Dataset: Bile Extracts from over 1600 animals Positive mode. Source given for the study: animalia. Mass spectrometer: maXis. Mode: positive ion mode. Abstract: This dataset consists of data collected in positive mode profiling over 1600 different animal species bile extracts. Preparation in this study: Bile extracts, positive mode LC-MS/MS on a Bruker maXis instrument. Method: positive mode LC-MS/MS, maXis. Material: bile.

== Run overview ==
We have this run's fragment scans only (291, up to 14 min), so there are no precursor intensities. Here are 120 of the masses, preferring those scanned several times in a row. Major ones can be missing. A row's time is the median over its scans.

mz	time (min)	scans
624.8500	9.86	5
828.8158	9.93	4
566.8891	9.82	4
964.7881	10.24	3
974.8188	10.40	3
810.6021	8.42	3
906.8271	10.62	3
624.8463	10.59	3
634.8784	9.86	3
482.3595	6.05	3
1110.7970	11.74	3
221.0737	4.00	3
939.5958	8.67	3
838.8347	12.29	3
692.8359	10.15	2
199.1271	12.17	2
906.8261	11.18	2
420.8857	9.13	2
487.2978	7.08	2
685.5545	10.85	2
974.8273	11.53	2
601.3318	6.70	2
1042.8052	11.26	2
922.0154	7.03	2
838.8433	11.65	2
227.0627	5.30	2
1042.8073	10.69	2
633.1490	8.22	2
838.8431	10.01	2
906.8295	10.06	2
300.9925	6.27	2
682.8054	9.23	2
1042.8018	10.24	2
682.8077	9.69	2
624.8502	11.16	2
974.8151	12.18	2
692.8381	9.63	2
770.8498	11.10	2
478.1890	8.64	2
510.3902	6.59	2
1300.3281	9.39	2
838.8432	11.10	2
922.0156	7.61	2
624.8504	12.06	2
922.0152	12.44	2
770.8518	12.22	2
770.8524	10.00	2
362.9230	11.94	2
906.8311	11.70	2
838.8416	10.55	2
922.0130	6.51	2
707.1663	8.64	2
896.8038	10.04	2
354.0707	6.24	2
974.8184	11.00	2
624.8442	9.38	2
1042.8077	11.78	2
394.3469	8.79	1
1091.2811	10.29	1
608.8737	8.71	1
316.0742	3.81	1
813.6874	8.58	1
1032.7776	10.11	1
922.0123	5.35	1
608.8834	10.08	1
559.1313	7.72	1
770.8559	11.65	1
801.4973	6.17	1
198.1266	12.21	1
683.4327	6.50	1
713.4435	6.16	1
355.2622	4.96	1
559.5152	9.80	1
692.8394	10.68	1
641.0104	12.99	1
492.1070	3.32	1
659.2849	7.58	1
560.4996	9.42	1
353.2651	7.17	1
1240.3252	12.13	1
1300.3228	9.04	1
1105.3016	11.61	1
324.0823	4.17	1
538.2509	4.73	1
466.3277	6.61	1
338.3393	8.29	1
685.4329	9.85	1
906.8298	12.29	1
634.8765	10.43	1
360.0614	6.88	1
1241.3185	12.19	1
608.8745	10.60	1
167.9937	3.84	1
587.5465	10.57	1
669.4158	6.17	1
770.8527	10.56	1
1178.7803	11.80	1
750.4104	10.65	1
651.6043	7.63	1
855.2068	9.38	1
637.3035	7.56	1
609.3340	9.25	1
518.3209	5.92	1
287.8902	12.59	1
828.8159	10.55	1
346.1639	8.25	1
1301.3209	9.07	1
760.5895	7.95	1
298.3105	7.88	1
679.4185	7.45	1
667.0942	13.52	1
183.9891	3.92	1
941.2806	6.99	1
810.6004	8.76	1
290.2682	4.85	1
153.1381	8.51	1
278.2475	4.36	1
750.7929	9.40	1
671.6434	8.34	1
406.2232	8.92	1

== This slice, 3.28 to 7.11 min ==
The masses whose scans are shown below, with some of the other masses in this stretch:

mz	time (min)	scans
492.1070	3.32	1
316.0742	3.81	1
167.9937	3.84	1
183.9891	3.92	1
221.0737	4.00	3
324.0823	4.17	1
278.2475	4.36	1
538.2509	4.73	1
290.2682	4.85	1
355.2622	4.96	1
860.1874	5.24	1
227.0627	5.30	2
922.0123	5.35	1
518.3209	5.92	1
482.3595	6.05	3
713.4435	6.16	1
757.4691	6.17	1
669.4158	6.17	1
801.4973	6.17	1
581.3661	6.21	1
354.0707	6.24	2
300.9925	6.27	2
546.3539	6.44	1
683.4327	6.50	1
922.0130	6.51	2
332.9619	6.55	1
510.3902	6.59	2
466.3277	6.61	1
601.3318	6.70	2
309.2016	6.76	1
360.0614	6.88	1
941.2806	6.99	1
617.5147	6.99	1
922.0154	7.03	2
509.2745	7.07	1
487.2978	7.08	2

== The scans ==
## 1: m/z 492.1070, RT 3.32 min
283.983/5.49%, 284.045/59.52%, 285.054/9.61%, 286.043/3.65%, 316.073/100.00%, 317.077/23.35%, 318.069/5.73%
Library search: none. Candidate ion formulas, none certain: C29H18NO7+, score 0.21; C19H27NO10PS+, score 0.13. Losses from the precursor: C6H8O6 to 316.073.

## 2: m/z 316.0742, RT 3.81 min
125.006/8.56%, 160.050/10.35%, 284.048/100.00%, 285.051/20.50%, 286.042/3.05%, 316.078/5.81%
C15H14N3O3S+; most likely C15H13N3O3S as [M+H]+. No structure assigned.
Peaks:
- m/z 125.006 C6H5OS+
- m/z 160.050 C8H6N3O+
- m/z 284.048 C14H10N3O2S+
- m/z 316.078 C15H14N3O3S+ (precursor)

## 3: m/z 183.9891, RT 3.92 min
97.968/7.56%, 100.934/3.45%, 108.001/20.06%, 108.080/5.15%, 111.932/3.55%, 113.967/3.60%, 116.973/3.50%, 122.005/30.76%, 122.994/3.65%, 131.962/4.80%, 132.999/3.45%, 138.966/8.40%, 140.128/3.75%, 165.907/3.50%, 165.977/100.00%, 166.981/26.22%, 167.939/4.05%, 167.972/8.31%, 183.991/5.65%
Tentative composition C7H6NOS2+. This spectrum alone may not be enough to confirm it.
Candidates for C7H5NOS2 [M+H]+, with the chance of each:
- 2-hydroxysulfanyl-1,3-benzothiazole, OSc1nc2ccccc2s1, p=0.31
- none of these, p=0.69
Peaks:
- m/z 97.968 C3NOS+
- m/z 122.005 C6H4NS+
- m/z 165.977 C7H4NS2+

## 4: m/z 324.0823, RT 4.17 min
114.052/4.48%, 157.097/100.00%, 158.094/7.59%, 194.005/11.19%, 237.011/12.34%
Tentative composition C16H15NNaO5+. This ion alone may not settle the call. Much of the strong signal is not assigned to this ion.

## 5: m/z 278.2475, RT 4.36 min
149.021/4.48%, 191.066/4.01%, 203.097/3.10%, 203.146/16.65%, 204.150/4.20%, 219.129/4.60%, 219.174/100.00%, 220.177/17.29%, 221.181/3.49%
Tentative composition C18H32NO+.
Peaks:
- m/z 219.174 C15H23O+

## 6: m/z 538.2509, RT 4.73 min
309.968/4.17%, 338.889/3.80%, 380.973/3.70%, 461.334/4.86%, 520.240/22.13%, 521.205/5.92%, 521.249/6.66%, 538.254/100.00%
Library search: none. Candidate ion formulas, none certain: C23H40NO13+, score 0.26. Losses from the precursor: H2O to 520.240.

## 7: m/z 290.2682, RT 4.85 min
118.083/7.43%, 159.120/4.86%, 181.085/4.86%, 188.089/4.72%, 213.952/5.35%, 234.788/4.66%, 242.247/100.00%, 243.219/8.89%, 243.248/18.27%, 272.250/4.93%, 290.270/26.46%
Tentative composition C16H36NO3+. This scan alone may not settle the call.
Peaks:
- m/z 242.247 C15H32NO+
- m/z 290.270 C16H36NO3+ (precursor)

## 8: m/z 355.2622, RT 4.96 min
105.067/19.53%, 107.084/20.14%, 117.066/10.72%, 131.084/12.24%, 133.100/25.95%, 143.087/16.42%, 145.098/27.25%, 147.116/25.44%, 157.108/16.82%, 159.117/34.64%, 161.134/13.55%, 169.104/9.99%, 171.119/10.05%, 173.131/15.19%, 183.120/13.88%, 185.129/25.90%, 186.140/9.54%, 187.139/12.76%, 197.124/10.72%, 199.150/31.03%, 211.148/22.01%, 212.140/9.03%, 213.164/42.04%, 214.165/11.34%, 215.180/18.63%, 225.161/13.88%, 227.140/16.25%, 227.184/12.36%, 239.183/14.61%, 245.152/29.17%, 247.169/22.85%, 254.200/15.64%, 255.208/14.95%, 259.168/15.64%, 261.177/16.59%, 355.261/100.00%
C24H35O2+; most likely C24H38O4 as [M+H-2H2O]+. No structure assigned.

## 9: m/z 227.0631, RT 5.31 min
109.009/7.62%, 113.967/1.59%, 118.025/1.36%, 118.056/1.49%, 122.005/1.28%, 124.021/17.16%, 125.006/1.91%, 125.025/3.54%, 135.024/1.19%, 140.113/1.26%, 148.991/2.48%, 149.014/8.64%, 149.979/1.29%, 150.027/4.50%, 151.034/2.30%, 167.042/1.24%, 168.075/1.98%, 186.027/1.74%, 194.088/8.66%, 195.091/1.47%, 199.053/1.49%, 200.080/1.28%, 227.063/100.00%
Ion formula C13H11N2S+; adduct and structure open. This scan alone may not settle the call.

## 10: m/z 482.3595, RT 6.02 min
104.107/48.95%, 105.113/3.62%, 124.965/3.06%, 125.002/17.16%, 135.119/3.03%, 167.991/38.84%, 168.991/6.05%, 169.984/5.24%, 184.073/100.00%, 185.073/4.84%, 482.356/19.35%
Probably LPC O-16:0, C24H52NO6P, as [M+H]+.
Peaks:
- m/z 104.107 C5H14NO+
- m/z 184.073 C5H15NO4P+
- m/z 482.356 C24H53NO6P+ (precursor)

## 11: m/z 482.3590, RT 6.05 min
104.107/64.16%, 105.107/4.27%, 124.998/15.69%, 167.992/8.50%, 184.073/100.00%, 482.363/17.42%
Probably LPC O-16:0, C24H52NO6P, as [M+H]+.
Peaks:
- m/z 104.107 C5H14NO+
- m/z 124.998 C2H6O4P+
- m/z 184.073 C5H15NO4P+
- m/z 482.363 C24H53NO6P+ (precursor)

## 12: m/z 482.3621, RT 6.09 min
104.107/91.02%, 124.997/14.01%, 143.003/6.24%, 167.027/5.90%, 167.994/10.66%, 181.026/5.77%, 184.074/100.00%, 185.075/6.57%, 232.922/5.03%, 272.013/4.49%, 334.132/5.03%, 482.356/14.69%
Probably LPC O-16:0, C24H52NO6P, as [M+H]+.
Peaks:
- m/z 104.107 C5H14NO+
- m/z 181.026 C5H10O5P+
- m/z 482.356 C24H53NO6P+ (precursor)

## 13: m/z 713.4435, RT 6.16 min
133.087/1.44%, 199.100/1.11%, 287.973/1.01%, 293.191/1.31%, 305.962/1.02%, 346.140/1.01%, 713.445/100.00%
C36H66NaO12+; most likely C36H66O12 as [M+Na]+. No structure assigned. This ion alone may not settle the call.
Peaks:
- m/z 133.087 C6H13O3+
- m/z 293.191 C21H25O+
- m/z 713.445 C36H66NaO12+ (precursor)

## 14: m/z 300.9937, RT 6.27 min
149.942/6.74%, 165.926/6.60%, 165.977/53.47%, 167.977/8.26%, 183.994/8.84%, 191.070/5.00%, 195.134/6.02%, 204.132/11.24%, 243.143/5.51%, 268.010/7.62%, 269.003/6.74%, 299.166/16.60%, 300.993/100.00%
Ion formula C14H9N2S3+; adduct and structure open. This scan alone may not settle the call.

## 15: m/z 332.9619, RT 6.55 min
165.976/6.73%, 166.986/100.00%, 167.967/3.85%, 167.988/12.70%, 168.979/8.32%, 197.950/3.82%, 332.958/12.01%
Likely inorganic or metal-containing ion.

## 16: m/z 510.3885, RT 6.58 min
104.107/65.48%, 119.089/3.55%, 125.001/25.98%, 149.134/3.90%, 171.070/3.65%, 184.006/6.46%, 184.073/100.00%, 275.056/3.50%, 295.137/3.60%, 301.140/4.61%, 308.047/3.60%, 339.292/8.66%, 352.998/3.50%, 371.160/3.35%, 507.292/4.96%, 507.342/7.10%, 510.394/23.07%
Probably LPC O-18:0, C26H56NO6P, as [M+H]+.
Peaks:
- m/z 104.107 C5H14NO+
- m/z 125.001 C2H6O4P+
- m/z 184.073 C5H15NO4P+
- m/z 510.394 C26H57NO6P+ (precursor)

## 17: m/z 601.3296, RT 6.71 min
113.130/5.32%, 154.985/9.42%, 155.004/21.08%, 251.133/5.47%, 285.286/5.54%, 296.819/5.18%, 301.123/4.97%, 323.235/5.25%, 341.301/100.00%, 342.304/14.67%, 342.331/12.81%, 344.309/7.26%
Ion formula C27H54O12P+; adduct and structure open. This scan alone may not settle the call.

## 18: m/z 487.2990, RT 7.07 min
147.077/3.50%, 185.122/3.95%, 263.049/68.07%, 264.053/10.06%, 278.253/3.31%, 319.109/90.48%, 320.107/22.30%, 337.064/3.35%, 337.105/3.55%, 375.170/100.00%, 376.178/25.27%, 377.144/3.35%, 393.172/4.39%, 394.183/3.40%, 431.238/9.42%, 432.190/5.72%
Tentatively CC(C)(C)c1cc2c(c(C(C)(C)C)c1)OP(=O)(O)Oc1c(cc(C(C)(C)C)cc1C(C)(C)C)C2 (C29H43O4P, [M+H]+).
Candidates for C29H43O4P [M+H]+, with the chance of each:
- CC(C)(C)c1cc2c(c(C(C)(C)C)c1)OP(=O)(O)Oc1c(cc(C(C)(C)C)cc1C(C)(C)C)C2, p=0.57
- none of these, p=0.43
Peaks:
- m/z 319.109 C17H20O4P+
- m/z 375.170 C21H28O4P+

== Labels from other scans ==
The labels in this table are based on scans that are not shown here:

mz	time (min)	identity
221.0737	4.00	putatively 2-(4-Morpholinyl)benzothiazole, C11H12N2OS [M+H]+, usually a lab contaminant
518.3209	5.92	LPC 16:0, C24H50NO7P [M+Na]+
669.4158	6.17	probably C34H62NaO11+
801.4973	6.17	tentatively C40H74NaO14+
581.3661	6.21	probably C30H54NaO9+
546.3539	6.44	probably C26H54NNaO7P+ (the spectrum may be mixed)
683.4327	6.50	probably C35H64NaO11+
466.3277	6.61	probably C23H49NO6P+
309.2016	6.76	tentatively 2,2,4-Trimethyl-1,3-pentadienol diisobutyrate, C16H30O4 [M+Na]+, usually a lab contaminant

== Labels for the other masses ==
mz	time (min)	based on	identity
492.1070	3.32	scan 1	not assigned
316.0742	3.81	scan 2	probably C15H13N3O3S [M+H]+
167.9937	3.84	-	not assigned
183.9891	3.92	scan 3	tentatively C7H6NOS2+
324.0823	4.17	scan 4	tentatively C16H15NNaO5+ (the spectrum may be mixed)
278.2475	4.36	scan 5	tentatively C18H32NO+
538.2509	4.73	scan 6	not assigned
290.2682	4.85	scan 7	tentatively C16H36NO3+
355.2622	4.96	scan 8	probably C24H38O4 [M+H-2H2O]+
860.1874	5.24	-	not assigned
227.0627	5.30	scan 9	probably C13H11N2S+
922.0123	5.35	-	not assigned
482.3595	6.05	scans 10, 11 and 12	likely LPC O-16:0, C24H52NO6P [M+H]+
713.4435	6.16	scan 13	probably C36H66O12 [M+Na]+
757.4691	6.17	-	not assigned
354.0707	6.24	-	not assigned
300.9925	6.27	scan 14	probably C14H9N2S3+
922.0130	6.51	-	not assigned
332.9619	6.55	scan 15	probably an inorganic or metal-containing ion
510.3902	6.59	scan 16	likely LPC O-18:0, C26H56NO6P [M+H]+
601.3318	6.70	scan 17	probably C27H54O12P+
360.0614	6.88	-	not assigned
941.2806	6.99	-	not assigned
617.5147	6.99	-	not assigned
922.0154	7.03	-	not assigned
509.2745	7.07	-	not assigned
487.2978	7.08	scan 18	tentatively CC(C)(C)c1cc2c(c(C(C)(C)C)c1)OP(=O)(O)Oc1c(cc(C(C)(C)C)cc1C(C)(C)C)C2, C29H43O4P [M+H]+, usually a lab contaminant